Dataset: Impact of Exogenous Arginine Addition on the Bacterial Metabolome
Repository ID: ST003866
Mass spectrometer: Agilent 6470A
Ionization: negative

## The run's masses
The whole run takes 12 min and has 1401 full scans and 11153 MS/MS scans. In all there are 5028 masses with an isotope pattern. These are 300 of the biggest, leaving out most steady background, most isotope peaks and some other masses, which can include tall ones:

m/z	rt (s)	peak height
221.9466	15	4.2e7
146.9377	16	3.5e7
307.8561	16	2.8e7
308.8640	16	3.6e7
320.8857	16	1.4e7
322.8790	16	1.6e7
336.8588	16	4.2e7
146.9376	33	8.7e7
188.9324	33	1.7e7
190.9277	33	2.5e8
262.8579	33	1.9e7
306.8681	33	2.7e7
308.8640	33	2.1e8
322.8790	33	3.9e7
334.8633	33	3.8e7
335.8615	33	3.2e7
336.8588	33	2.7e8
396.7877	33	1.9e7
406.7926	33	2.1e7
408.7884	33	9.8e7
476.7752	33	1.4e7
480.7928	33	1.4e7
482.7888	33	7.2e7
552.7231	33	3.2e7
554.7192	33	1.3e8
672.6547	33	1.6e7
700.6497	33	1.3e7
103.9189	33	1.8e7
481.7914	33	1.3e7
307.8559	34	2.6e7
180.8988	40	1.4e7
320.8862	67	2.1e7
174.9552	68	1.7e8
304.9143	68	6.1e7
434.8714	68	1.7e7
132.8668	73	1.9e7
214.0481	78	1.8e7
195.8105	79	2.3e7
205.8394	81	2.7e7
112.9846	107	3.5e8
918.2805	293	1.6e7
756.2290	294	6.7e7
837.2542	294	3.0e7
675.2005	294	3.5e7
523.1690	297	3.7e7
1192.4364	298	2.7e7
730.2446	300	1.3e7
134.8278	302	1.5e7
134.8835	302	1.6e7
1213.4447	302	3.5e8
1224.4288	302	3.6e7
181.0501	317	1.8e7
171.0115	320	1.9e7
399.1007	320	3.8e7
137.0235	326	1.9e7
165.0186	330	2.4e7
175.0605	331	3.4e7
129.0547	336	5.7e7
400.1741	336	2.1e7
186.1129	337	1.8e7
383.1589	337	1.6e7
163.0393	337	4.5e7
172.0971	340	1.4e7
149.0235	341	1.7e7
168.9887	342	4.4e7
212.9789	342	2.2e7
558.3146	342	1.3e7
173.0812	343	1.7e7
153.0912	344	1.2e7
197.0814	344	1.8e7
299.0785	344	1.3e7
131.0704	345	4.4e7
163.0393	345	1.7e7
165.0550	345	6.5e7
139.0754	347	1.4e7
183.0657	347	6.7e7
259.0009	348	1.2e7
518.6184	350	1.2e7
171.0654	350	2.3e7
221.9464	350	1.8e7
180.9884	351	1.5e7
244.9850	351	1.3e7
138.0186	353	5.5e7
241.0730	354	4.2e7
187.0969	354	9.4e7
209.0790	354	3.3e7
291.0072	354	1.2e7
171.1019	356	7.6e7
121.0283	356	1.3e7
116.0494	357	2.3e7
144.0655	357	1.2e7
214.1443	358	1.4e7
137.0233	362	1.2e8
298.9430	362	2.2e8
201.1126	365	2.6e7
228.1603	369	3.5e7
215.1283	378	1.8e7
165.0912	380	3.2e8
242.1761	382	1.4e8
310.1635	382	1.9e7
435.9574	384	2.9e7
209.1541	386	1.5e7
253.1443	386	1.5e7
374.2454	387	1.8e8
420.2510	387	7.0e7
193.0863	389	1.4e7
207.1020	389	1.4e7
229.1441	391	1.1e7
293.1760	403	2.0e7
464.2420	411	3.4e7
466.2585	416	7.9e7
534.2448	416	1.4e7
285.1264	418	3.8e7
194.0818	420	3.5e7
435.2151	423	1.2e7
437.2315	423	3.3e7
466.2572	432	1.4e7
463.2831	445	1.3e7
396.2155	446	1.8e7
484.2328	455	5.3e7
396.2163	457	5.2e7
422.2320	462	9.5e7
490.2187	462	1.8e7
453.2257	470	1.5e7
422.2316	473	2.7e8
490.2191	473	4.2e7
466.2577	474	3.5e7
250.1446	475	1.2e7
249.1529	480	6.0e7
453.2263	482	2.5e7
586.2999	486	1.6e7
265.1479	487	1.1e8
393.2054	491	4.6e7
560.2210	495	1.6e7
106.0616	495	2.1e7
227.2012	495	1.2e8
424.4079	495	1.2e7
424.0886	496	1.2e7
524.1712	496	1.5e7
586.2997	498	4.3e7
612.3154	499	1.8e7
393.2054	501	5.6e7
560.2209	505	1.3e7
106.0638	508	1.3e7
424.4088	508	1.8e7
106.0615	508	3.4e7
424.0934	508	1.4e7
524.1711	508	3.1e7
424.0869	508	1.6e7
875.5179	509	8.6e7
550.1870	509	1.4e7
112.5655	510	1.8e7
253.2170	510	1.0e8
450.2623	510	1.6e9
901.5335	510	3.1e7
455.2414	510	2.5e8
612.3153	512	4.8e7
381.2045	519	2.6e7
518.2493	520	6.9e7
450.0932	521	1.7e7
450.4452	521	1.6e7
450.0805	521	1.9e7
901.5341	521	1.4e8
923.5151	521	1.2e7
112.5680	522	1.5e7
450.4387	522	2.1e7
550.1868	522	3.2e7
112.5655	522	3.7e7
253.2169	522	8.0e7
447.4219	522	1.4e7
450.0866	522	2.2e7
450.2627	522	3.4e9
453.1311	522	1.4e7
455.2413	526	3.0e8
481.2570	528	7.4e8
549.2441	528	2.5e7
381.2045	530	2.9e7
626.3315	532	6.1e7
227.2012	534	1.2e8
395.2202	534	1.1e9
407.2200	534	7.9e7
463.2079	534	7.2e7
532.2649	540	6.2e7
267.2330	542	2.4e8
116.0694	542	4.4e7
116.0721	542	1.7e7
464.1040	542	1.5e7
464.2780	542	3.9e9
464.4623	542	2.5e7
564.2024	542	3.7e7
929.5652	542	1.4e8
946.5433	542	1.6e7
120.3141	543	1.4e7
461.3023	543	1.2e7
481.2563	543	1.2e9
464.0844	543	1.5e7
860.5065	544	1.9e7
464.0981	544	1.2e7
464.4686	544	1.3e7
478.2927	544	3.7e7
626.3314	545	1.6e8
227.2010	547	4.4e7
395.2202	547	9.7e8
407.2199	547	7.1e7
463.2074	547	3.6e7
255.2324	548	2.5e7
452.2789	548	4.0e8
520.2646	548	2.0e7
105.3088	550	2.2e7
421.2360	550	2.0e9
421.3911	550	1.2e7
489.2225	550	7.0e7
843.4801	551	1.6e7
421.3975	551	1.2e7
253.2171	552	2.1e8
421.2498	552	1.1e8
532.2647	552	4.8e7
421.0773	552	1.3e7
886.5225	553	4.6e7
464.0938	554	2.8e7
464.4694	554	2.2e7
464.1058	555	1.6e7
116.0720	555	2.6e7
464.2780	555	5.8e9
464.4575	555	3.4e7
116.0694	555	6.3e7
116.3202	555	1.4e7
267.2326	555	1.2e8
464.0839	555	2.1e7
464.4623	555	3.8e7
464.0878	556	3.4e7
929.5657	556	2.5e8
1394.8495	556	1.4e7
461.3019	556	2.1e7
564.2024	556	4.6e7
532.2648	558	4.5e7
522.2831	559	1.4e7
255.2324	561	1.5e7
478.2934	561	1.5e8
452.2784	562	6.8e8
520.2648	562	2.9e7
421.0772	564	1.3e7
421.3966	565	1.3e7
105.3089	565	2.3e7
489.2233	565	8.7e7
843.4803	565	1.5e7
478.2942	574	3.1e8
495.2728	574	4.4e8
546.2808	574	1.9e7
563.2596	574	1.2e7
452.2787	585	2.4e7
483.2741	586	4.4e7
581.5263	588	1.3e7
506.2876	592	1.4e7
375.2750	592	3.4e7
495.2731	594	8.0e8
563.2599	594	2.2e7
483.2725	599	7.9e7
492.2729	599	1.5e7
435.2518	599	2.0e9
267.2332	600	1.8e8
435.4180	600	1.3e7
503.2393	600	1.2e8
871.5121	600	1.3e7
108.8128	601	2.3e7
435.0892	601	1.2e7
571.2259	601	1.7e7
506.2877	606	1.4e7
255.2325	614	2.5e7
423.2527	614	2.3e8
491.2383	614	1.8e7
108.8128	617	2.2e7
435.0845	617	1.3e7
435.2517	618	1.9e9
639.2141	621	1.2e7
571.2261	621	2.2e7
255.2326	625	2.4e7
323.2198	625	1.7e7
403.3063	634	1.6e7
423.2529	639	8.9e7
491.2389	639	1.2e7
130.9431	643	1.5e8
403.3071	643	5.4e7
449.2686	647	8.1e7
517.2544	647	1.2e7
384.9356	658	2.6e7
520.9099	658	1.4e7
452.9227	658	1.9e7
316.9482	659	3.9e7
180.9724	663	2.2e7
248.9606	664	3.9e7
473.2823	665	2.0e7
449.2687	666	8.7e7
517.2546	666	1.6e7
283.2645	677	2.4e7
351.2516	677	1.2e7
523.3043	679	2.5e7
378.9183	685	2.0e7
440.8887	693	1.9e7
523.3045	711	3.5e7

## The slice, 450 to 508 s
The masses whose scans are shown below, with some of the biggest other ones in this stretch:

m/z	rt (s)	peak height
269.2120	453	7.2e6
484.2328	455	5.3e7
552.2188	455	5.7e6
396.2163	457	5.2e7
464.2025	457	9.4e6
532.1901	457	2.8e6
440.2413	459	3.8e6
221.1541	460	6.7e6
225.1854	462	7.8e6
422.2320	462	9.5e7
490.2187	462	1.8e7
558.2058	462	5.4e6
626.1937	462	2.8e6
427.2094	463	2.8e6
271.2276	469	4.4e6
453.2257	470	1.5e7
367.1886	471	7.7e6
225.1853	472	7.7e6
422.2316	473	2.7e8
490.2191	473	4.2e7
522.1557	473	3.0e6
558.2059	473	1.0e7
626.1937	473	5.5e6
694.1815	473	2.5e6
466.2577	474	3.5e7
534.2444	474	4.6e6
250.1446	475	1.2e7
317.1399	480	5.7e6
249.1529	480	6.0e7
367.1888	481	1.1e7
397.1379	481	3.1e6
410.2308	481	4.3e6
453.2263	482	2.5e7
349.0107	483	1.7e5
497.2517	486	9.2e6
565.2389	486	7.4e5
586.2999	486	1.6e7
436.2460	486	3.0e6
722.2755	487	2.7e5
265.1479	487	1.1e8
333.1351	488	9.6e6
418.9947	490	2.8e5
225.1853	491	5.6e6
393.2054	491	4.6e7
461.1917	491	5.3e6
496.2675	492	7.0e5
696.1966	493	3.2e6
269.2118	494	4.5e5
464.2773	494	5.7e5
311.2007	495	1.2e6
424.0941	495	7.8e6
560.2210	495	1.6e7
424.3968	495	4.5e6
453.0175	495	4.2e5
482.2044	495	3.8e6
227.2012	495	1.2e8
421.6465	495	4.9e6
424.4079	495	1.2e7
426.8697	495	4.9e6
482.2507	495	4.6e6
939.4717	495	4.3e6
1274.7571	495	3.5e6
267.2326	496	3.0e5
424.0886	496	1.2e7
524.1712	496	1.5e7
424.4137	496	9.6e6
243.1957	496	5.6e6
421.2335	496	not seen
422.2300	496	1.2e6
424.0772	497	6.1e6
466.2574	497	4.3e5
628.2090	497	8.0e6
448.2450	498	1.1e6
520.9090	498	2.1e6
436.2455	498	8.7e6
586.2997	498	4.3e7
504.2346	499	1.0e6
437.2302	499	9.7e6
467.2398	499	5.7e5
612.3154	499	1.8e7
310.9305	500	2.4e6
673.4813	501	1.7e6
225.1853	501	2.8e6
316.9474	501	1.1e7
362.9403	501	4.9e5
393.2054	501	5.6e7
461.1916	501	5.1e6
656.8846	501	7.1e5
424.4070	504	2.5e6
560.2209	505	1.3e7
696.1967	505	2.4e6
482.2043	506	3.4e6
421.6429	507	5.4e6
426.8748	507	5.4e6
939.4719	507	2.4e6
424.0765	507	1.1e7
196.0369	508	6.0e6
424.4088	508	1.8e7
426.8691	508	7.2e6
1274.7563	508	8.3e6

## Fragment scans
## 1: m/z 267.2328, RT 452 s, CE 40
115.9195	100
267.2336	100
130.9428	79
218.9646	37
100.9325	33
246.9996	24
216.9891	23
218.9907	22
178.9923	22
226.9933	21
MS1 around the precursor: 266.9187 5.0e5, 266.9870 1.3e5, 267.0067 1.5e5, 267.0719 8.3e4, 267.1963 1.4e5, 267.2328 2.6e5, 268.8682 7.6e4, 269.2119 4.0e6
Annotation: Ion formula C17H31O2-; adduct and structure open. Possibly formed in the source. Some main peaks are unassigned, so the spectrum may be mixed. The spectrum may be mixed.

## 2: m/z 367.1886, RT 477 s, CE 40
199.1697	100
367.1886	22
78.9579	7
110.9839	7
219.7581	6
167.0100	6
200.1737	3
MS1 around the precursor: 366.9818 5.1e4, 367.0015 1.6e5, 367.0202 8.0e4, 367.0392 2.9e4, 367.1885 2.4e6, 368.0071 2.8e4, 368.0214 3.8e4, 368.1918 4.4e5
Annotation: Ion C16H32O7P-, likely [M-H]- of C16H33O7P; structure open. (p = 0.97).
Peaks:
  78.9579 O3P-
  110.9839 CH4O4P-
  167.0100 C4H8O5P-
  199.1697 C12H23O2-
  367.1886 C16H32O7P- precursor
Structure candidates for C16H33O7P [M-H]-, most likely first:
  CCCCCCCCCCCC(=O)OCC(O)COP(=O)(O)OC (in silico) 0.14
  (2-methoxy-3-phosphonooxypropyl) dodecanoate, CCCCCCCCCCCC(=O)OCC(COP(=O)(O)O)OC 0.08
  CCCCCCCCCCCC(=O)OC(CO)COP(=O)(O)OC (in silico) 0.05
  something else 0.73

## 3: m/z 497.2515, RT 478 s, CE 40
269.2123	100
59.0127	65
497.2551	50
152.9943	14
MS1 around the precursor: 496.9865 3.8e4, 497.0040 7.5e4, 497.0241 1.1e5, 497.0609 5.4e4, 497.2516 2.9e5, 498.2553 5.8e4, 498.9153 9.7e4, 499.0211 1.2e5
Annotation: Ion formula C22H42O10P-; adduct and structure open. (p = 0.93). Class: Glycerophospholipids.
Peaks:
  59.0127 C2H3O2-
  152.9943 C3H6O5P-
  269.2123 C16H29O3-
  497.2551 C22H42O10P- precursor

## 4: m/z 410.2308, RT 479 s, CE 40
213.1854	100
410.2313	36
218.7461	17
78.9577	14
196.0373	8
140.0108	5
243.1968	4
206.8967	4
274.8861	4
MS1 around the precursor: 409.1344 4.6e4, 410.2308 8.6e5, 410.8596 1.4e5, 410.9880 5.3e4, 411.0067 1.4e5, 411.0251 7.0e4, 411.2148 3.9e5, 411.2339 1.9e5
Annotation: Fragments are those of a lysophosphatidylethanolamine. Mass fits LPE 13:0, C18H38NO7P, as [M-H]-. Branching and the place of the chain on the backbone are not determined.
Peaks:
  78.9577 O3P-
  140.0108 C2H7NO4P-
  196.0373 C5H11NO5P-
  213.1854 C13H25O2-
  243.1968 C14H27O3-
  410.2313 C18H37NO7P- precursor

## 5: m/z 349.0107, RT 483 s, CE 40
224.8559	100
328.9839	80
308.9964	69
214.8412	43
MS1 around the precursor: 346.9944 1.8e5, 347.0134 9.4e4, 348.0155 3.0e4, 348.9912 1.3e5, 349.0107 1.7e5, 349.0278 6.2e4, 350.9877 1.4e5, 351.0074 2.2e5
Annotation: Reads as inorganic or metal-containing ion. (p = 0.65) The spectrum may be mixed.

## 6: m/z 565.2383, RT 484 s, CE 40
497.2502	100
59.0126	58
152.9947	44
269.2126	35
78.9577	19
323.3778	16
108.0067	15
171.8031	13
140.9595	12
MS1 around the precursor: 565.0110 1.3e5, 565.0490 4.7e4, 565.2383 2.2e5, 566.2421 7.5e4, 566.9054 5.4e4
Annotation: Tentative formulas, best first: C25H42O12P- 0.29; C32H38O7P- 0.18.

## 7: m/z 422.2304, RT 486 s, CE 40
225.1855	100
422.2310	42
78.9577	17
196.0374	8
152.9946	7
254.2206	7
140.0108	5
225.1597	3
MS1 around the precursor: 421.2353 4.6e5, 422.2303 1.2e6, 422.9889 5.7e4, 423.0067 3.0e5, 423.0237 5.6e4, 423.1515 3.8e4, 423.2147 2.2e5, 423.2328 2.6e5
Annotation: lysophosphatidylethanolamine; LPE 14:1; C19H38NO7P; [M-H]-.
Peaks:
  78.9577 O3P-
  140.0108 C2H7NO4P-
  152.9946 C3H6O5P-
  196.0374 C5H11NO5P-
  225.1855 C14H25O2-
  422.2310 C19H37NO7P- precursor

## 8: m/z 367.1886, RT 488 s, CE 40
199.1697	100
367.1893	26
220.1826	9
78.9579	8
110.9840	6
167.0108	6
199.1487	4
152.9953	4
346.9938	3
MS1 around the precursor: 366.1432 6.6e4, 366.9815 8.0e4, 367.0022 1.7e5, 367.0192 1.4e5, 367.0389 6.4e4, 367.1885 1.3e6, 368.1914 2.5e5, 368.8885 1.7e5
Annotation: Ion C16H32O7P-, likely [M-H]- of C16H33O7P; structure open. (p = 0.95). Class: Glycerophospholipids.
Peaks:
  78.9579 O3P-
  110.9840 CH4O4P-
  167.0108 C4H8O5P-
  199.1487 C15H19-
  199.1697 C12H23O2-
  367.1893 C16H32O7P- precursor
Structure candidates for C16H33O7P [M-H]-, most likely first:
  CCCCCCCCCCCC(=O)OCC(O)COP(=O)(O)OC (in silico) 0.14
  (2-methoxy-3-phosphonooxypropyl) dodecanoate, CCCCCCCCCCCC(=O)OCC(COP(=O)(O)O)OC 0.08
  CCCCCCCCCCCC(=O)OC(CO)COP(=O)(O)OC (in silico) 0.05
  something else 0.73

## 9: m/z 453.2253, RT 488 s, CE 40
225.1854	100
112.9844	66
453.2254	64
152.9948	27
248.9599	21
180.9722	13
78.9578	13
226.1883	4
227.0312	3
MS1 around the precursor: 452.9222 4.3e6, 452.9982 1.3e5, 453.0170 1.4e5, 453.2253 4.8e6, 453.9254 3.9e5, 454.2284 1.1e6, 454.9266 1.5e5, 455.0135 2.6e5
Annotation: [M-H]- of LPG 14:1, C20H39O9P. (p = 0.92).
Peaks:
  78.9578 O3P-
  152.9948 C3H6O5P-
  225.1854 C14H25O2-
  453.2254 C20H38O9P- precursor

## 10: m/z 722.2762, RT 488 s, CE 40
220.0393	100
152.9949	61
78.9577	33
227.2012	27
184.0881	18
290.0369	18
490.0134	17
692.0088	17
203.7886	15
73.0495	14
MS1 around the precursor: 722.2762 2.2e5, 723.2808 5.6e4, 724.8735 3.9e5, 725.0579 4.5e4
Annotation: Tentative formulas, best first: C31H49NO16P- 0.50.

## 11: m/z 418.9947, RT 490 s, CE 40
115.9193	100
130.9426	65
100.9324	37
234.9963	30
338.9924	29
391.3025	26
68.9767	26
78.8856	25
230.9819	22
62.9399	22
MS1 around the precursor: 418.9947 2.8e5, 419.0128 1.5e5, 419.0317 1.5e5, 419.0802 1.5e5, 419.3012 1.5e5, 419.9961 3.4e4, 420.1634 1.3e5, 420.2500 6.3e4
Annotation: Reads as inorganic or metal-containing ion. (p = 0.65) The spectrum may be mixed.

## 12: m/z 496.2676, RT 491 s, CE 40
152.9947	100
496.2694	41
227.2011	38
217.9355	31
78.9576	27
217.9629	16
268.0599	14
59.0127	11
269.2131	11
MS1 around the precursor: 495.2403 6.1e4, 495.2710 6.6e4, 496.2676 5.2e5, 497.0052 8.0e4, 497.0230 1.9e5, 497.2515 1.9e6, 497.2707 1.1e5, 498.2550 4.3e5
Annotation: Ion formula C22H43NO9P-; adduct and structure open. (p = 0.98). Class: Glycerophospholipids.
Peaks:
  59.0127 C2H3O2-
  78.9576 O3P-
  152.9947 C3H6O5P-
  227.2011 C14H27O2-
  269.2131 C16H29O3-
  496.2694 C22H43NO9P- precursor

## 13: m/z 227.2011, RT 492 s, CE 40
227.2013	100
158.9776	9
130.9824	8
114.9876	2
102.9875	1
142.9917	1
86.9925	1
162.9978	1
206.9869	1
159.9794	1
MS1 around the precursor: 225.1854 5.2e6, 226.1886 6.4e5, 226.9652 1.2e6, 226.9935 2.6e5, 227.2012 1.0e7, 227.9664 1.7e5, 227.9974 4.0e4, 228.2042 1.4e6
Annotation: Best ion formula, uncertain: C14H27O2-. This scan alone may not settle the call.

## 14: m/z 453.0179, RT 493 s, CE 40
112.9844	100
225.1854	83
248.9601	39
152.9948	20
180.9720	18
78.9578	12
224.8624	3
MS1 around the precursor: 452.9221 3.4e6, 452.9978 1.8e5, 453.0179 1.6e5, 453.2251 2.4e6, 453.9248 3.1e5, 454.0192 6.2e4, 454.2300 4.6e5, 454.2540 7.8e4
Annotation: Reads as inorganic or metal-containing ion. (p = 0.65) The spectrum may be mixed.

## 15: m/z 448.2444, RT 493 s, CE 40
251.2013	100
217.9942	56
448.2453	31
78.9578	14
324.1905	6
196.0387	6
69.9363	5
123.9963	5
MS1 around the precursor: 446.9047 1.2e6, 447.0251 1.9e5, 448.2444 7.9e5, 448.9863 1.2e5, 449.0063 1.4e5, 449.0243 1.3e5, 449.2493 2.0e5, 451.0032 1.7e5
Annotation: Lipid: LPE 16:2 (C21H40NO7P, [M-H]-).
Peaks:
  78.9578 O3P-
  251.2013 C16H27O2-
  324.1905 C14H31NO5P-
  448.2453 C21H39NO7P- precursor

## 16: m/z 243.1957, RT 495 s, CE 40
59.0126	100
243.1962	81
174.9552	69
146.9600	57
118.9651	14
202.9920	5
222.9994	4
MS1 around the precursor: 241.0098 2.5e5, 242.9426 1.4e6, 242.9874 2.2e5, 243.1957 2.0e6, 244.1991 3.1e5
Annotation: Ion C14H27O3-, likely [M-H]- of C14H28O3; structure open.

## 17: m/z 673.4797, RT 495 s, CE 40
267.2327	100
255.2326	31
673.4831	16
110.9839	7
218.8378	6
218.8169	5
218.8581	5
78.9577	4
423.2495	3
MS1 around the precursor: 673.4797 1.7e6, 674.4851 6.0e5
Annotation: Ion C37H70O8P-, likely [M-H]- of C37H71O8P; structure open. (p = 0.98).
Peaks:
  110.9839 CH4O4P-
  255.2326 C16H31O2-
  267.2327 C17H31O2-
  673.4831 C37H70O8P- precursor
Structure candidates for C37H71O8P [M-H]-, most likely first:
  CCCCCCCC=CCCCCCCCC(=O)OC(COC(=O)CCCCCCCCCCCCCCC)COP(=O)(O)OC 0.16
  something else 0.84

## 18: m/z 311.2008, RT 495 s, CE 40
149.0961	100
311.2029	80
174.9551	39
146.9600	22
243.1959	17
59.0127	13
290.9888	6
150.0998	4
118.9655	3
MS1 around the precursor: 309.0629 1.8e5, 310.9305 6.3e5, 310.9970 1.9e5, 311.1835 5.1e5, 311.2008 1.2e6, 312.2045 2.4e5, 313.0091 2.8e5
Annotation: Best ion formula, uncertain: C21H27O2-. (p = 0.56) The spectrum may be mixed.
Peaks:
  59.0127 C2H3O2-
  149.0961 C10H13O-
  311.2029 C21H27O2- precursor
Structure candidates for C21H28O2 [M-H]-, most likely first:
  4-tert-butyl-2-[(5-tert-butyl-2-hydroxyphenyl)methyl]phenol, CC(C)(C)c1ccc(O)c(Cc2cc(C(C)(C)C)ccc2O)c1 0.16
  2-[(3,5-diethyl-2-hydroxyphenyl)methyl]-4,6-diethylphenol, CCc1cc(CC)c(O)c(Cc2cc(CC)cc(CC)c2O)c1 0.08
  2-tert-butyl-6-[(3-tert-butyl-2-hydroxyphenyl)methyl]phenol, CC(C)(C)c1cccc(Cc2cccc(C(C)(C)C)c2O)c1O 0.05
  Cc1cc(O)c(C(C)C)cc1Cc1cc(C(C)C)c(O)cc1C 0.04
  something else 0.67

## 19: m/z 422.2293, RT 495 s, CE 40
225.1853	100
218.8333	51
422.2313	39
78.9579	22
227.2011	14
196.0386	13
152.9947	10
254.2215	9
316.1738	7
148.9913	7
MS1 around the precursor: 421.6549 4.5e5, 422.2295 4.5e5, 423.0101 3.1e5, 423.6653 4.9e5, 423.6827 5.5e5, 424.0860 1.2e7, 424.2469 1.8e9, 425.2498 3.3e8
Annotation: [M-H]- of LPE 14:1, C19H38NO7P (rule-based lipid annotation).
Peaks:
  78.9579 O3P-
  152.9947 C3H6O5P-
  225.1853 C14H25O2-
  227.2011 C14H27O2-
  422.2313 C19H37NO7P- precursor

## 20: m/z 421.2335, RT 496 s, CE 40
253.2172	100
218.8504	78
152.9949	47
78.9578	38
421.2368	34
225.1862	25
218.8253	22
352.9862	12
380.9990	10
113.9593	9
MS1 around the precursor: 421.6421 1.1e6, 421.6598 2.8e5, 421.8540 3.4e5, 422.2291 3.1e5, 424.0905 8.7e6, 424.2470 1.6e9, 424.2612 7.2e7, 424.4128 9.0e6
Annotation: A weak lead: LPA 17:1, C20H39O7P, [M-H]-. (p = 0.60).
Peaks:
  78.9578 O3P-
  152.9949 C3H6O5P-
  225.1862 C14H25O2-
  253.2172 C16H29O2-
  421.2368 C20H38O7P- precursor

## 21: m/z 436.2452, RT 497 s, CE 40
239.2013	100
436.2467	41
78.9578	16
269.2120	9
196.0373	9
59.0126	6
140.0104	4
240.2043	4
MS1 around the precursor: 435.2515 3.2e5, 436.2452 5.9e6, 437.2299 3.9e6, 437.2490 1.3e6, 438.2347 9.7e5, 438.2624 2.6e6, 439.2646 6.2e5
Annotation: Lipid: LPE 15:1 (C20H40NO7P, [M-H]-).
Peaks:
  59.0126 C2H3O2-
  78.9578 O3P-
  140.0104 C2H7NO4P-
  196.0373 C5H11NO5P-
  239.2013 C15H27O2-
  269.2120 C16H29O3-
  436.2467 C20H39NO7P- precursor

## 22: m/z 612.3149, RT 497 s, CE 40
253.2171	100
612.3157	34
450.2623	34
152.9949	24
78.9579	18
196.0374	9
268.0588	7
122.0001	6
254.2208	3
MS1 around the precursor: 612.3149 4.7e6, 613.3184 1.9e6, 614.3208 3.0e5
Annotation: Ion C27H51NO12P-, likely [M-H]- of C27H52NO12P; structure open. (p = 0.98).
Peaks:
  78.9579 O3P-
  122.0001 C2H5NO3P-
  152.9949 C3H6O5P-
  196.0374 C5H11NO5P-
  253.2171 C16H29O2-
  450.2623 C21H41NO7P-
  612.3157 C27H51NO12P- precursor
Structure candidates for C27H52NO12P [M-H]-, most likely first:
  CCCCCCC=CCCCCCCCC(=O)OCC(O)COP(=O)(O)OCCNCC1(O)OCC(O)C(O)C1O (in silico) 0.18
  CCCCCCC=CCCCCCCCC(=O)OC(COC1OC(CO)C(O)C(O)C1O)COP(=O)(O)OCCN (in silico) 0.03
  something else 0.79

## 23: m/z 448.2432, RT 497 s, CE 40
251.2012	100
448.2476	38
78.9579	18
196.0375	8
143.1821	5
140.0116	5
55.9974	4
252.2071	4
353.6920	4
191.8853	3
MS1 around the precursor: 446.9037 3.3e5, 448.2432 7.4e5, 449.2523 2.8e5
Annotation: A weak lead: LPE 16:2, C21H40NO7P, [M-H]-. (p = 0.66).
Peaks:
  78.9579 O3P-
  140.0116 C2H7NO4P-
  196.0375 C5H11NO5P-
  251.2012 C16H27O2-
  448.2476 C21H39NO7P- precursor

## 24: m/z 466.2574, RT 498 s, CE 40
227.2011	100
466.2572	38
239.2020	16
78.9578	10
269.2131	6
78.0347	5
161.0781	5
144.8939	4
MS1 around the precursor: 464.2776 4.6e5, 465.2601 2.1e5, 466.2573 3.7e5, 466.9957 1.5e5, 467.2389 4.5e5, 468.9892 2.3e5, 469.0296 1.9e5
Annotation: Ion C21H41NO8P-, likely [M-H]- of C21H42NO8P; structure open. (p = 0.92). Class: Glycerophospholipids.
Peaks:
  78.0347 C5H4N-
  78.9578 O3P-
  227.2011 C14H27O2-
  239.2020 C15H27O2-
  269.2131 C16H29O3-
  466.2572 C21H41NO8P- precursor

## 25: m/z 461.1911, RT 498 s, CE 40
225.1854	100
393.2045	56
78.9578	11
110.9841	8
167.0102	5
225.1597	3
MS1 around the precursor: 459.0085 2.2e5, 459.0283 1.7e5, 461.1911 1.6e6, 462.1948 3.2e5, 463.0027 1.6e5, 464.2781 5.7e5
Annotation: Ion C19H35NaO9P-, likely [M-H+HCOONa]- of C18H35O7P; structure open. This ion alone may not settle the call. (p = 0.76).
Peaks:
  78.9578 O3P-
  225.1854 C14H25O2-

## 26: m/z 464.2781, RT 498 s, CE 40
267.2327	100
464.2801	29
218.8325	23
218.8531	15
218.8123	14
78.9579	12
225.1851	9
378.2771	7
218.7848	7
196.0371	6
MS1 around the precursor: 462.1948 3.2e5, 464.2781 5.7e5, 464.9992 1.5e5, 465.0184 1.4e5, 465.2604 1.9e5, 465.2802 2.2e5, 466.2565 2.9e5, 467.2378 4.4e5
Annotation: lysophosphatidylethanolamine; LPE 17:1; C22H44NO7P; [M-H]-.
Peaks:
  78.9579 O3P-
  196.0371 C5H11NO5P-
  225.1851 C14H25O2-
  267.2327 C17H31O2-
  378.2771 C19H41NO4P- (loss of C3H2O3)
  464.2801 C22H43NO7P- precursor

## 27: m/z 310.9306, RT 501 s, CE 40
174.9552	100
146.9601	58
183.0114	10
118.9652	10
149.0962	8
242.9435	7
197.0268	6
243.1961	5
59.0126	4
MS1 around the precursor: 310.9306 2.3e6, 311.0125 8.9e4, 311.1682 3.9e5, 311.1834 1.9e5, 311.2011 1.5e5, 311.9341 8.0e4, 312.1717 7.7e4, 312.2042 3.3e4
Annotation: Reads as inorganic or metal-containing ion. (p = 0.80)

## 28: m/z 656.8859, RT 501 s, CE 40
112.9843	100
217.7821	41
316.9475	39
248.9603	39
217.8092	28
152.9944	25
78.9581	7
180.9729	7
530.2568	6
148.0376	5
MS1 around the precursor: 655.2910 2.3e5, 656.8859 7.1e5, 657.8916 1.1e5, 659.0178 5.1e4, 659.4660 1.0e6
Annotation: Reads as inorganic or metal-containing ion. (p = 0.80)

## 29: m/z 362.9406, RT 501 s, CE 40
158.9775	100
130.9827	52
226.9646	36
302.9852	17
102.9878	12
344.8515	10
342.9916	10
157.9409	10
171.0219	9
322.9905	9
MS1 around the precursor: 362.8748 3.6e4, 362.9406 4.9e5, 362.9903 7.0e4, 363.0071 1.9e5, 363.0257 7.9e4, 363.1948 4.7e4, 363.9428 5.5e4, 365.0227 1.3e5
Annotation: Reads as inorganic or metal-containing ion. (p = 0.80)

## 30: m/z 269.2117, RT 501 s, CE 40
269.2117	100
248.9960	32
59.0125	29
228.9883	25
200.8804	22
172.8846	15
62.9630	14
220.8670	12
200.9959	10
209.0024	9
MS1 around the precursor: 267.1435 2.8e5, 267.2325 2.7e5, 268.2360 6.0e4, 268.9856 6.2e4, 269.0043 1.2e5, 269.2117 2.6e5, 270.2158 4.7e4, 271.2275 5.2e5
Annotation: Ion formula C16H29O3-; adduct and structure open. Possibly formed in the source.

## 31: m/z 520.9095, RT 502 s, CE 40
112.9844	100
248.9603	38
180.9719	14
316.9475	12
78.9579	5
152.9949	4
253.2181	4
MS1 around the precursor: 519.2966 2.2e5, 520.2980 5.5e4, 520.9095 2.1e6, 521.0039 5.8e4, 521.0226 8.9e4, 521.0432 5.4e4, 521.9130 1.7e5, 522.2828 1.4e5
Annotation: Reads as inorganic or metal-containing ion. (p = 0.80)

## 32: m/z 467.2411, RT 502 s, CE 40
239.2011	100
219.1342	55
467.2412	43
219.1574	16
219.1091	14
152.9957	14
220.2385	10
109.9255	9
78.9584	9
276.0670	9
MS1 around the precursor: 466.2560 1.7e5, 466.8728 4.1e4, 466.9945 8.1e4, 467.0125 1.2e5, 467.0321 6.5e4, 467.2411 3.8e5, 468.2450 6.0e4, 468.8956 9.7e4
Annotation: Best ion formula, uncertain: C21H40O9P-. (p = 0.65).
Peaks:
  78.9584 O3P-
  152.9957 C3H6O5P-
  219.1574 C11H23O4-
  239.2011 C15H27O2-
  467.2412 C21H40O9P- precursor

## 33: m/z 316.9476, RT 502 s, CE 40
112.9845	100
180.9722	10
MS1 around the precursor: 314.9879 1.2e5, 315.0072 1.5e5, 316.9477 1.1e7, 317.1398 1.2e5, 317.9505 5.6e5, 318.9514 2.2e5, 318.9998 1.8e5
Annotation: Best ion formula, uncertain: C13H2O8P-. Possibly formed in the source. Some main peaks are unassigned, so the spectrum may be mixed.

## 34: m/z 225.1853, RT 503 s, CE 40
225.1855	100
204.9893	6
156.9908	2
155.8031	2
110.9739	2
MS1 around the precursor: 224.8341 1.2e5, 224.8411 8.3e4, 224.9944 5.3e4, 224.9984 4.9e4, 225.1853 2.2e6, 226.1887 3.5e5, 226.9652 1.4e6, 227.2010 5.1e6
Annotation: Comes out with scan 25, which has this ion among its fragments, so it may be a piece formed before the scan. Without that clue: Best ion formula, uncertain: C14H25O2-. This scan alone may not settle the call.

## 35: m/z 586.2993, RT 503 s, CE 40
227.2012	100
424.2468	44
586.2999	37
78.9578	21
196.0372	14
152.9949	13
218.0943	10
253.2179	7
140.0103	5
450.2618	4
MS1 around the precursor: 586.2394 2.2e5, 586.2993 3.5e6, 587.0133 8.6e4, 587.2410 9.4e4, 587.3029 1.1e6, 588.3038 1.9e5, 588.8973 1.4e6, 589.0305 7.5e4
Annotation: Best ion formula, uncertain: C25H49NO12P-. (p = 0.62).
Peaks:
  78.9578 O3P-
  140.0103 C2H7NO4P-
  152.9949 C3H6O5P-
  196.0372 C5H11NO5P-
  218.0943 C9H17NO3P-
  227.2012 C14H27O2-
  253.2179 C16H29O2-
  424.2468 C19H39NO7P-
  586.2999 C25H49NO12P- precursor
Structure candidates for C25H50NO12P [M-H]-, most likely first:
  CCCCCCCCCCCCCC(=O)OCC(O)COP(=O)(O)OCCNCC1(O)OCC(O)C(O)C1O (in silico) 0.10
  something else 0.90

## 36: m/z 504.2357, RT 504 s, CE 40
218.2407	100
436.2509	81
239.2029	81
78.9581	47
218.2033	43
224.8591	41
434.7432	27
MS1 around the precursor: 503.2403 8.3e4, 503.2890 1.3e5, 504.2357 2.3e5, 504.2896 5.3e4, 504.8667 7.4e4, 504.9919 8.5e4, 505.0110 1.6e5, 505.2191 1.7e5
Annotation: Comes out with scan 21, and together they fit one molecule, C20H40NO7P, as [M-H]- there and [M-H+HCOONa]- here. So this ion is probably C21H40NNaO9P-.

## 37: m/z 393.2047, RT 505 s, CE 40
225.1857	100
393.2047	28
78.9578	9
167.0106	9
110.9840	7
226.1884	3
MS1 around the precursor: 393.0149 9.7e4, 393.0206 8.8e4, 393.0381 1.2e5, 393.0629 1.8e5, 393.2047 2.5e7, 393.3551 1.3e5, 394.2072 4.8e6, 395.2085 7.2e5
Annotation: Comes out with scan 25, and the two masses fit one molecule, C18H35O7P, as [M-H+HCOONa]- there and [M-H]- here. The ion is then C18H34O7P-.
Peaks:
  78.9578 O3P-
  110.9840 CH4O4P-
  167.0106 C4H8O5P-
  225.1857 C14H25O2-
  393.2047 C18H34O7P- precursor
Structure candidates for C18H35O7P [M-H]-, most likely first:
  CCCCC=CCCCCCCCC(=O)OCC(O)COP(=O)(O)OC (in silico) 0.11
  CCCCC=CCCCCCCCC(=O)OC(CO)COP(=O)(O)OC (in silico) 0.07
  something else 0.82

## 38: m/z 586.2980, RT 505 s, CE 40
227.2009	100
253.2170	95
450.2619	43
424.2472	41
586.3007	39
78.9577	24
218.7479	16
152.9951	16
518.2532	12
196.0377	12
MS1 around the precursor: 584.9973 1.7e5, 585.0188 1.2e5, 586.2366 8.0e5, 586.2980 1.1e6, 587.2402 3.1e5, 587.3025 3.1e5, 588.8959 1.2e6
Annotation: Best ion formula, uncertain: C25H49NO12P-. This ion alone may not settle the call. (p = 0.76).
Peaks:
  78.9577 O3P-
  152.9951 C3H6O5P-
  227.2009 C14H27O2-
  253.2170 C16H29O2-
  424.2472 C19H39NO7P-
  450.2619 C21H41NO7P-
  518.2532 C24H41NO9P-
  586.3007 C25H49NO12P- precursor

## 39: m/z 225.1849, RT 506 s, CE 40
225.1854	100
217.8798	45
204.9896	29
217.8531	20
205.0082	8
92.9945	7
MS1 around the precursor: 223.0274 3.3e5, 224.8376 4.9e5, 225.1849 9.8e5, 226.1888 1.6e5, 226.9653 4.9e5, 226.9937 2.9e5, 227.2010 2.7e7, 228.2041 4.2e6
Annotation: Appears at about the same time as scan 25, whose fragments include this mass, so it may be a piece formed before the scan. Going by this scan only: Best ion formula, uncertain: C14H25O2-. This scan alone may not settle the call.

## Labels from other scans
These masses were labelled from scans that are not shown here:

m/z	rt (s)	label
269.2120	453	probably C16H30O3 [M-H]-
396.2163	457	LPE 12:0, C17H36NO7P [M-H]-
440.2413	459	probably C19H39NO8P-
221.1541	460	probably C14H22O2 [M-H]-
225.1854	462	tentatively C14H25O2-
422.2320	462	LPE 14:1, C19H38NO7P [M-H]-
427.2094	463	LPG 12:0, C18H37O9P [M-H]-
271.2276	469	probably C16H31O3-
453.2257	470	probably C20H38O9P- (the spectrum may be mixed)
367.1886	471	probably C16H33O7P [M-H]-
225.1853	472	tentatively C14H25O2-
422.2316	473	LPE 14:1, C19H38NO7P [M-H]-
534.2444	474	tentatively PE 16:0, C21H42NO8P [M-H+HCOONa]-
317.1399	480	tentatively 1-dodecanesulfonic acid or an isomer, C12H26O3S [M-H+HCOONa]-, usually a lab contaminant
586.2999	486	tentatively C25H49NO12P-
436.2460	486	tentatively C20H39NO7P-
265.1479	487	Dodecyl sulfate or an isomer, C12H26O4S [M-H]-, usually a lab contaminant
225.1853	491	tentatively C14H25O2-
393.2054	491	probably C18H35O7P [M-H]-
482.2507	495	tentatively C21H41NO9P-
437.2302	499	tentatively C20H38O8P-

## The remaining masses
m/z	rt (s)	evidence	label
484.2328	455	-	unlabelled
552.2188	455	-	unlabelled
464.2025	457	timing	probably [M-H+HCOONa]- of the molecule that gives 396.2163 (LPE 12:0)
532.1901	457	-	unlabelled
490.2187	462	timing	probably [M-H+HCOONa]- of the molecule that gives 422.2320 (LPE 14:1)
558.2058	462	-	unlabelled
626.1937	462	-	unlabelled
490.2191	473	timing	probably [M-H+HCOONa]- of the molecule that gives 422.2316 (LPE 14:1)
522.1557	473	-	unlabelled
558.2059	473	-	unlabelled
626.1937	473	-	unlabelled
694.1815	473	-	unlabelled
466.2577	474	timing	probably [M-H]- of the molecule that gives 534.2444 (tentatively PE 16:0)
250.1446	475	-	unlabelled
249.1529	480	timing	probably [M-H]- of the molecule that gives 317.1399 (tentatively 1-dodecanesulfonic acid or an isomer), usually a lab contaminant
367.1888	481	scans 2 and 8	probably C16H33O7P [M-H]-
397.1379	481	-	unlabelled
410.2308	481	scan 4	LPE 13:0, C18H38NO7P [M-H]-
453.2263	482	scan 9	LPG 14:1, C20H39O9P [M-H]-
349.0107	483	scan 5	probably an inorganic or metal-containing ion
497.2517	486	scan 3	C22H42O10P-
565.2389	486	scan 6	unlabelled
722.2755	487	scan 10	unlabelled
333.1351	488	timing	probably [M-H+HCOONa]- of the molecule that gives 265.1479 (Dodecyl sulfate or an isomer), usually a lab contaminant
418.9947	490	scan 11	probably an inorganic or metal-containing ion
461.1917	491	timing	probably [M-H+HCOONa]- of the molecule that gives 393.2054 (C18H35O7P)
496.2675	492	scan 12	C22H43NO9P-
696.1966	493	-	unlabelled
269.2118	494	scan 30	probably C16H29O3-
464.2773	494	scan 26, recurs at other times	LPE 17:1, C22H44NO7P [M-H]- (perhaps background, or a peak's tail)
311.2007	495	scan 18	tentatively C21H27O2- (the spectrum may be mixed)
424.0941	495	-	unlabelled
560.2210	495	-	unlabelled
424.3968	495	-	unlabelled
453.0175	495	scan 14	probably an inorganic or metal-containing ion
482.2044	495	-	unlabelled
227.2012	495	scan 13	tentatively C14H27O2-
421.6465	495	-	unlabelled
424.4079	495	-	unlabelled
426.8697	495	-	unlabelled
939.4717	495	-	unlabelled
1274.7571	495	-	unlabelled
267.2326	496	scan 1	probably C17H31O2- (the spectrum may be mixed)
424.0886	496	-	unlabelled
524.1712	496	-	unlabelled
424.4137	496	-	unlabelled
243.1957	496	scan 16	probably C14H28O3 [M-H]-
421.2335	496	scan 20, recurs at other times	tentatively LPA 17:1, C20H39O7P [M-H]- (not in the survey scan, so doubtful) (perhaps background, or a peak's tail)
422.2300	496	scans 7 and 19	LPE 14:1, C19H38NO7P [M-H]-
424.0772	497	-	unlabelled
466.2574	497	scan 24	probably C21H42NO8P [M-H]-
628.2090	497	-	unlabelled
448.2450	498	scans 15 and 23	LPE 16:2, C21H40NO7P [M-H]-
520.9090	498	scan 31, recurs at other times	probably an inorganic or metal-containing ion (perhaps background, or a peak's tail)
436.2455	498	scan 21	LPE 15:1, C20H40NO7P [M-H]-
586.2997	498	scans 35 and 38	tentatively C25H49NO12P-
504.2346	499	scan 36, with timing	probably [M-H+HCOONa]- of the molecule that gives 436.2455 (LPE 15:1)
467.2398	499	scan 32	tentatively C21H40O9P-
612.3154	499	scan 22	probably C27H52NO12P [M-H]-
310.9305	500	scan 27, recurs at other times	probably an inorganic or metal-containing ion (perhaps background, or a peak's tail)
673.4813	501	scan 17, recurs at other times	probably C37H71O8P [M-H]- (perhaps background, or a peak's tail)
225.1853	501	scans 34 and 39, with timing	C14H25O2-, probably an in-source fragment of the molecule that gives 393.2054 (C18H35O7P)
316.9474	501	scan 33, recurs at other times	tentatively C13H2O8P- (the spectrum may be mixed) (perhaps background, or a peak's tail)
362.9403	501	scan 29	probably an inorganic or metal-containing ion
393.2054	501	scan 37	probably C18H35O7P [M-H]-
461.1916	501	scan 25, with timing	probably [M-H+HCOONa]- of the molecule that gives 393.2054 (C18H35O7P)
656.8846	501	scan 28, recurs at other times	probably an inorganic or metal-containing ion (perhaps background, or a peak's tail)
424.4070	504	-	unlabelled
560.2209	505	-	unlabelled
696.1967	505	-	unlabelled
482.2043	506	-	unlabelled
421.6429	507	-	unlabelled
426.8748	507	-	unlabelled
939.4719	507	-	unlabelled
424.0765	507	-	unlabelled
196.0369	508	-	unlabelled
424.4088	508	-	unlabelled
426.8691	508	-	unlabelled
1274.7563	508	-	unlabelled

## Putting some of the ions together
- At 457 s, 2 masses probably come from one molecule, LPE 12:0 (C17H36NO7P): 396.2163 [M-H]- and 464.2025 [M-H+HCOONa]-.
- At 462 s, 2 masses probably come from one molecule, LPE 14:1 (C19H38NO7P): 422.2320 [M-H]- and 490.2187 [M-H+HCOONa]-.
- At 473 s, 2 masses probably come from one molecule, LPE 14:1 (C19H38NO7P): 422.2316 [M-H]- and 490.2191 [M-H+HCOONa]-.
- At 474 s, 2 masses probably come from one molecule, tentatively PE 16:0 (C21H42NO8P): 534.2444 [M-H+HCOONa]- and 466.2577 [M-H]-.
- At 480 s, 2 masses probably come from one molecule, tentatively 1-dodecanesulfonic acid or an isomer (C12H26O3S), usually a lab contaminant: 317.1399 [M-H+HCOONa]- and 249.1529 [M-H]-.
- At 487 s, 2 masses probably come from one molecule, Dodecyl sulfate or an isomer (C12H26O4S), usually a lab contaminant: 265.1479 [M-H]- and 333.1351 [M-H+HCOONa]-.
- At 491 s, 2 masses probably come from one molecule, C18H35O7P: 393.2054 [M-H]- and 461.1917 [M-H+HCOONa]-.
- At 498 s, 2 masses probably come from one molecule, LPE 15:1 (C20H40NO7P): 436.2455 [M-H]- and 504.2346 [M-H+HCOONa]-.
- At 501 s, 3 masses probably come from one molecule, C18H35O7P: 393.2054 [M-H]-, 461.1916 [M-H+HCOONa]- and 225.1853 fragment.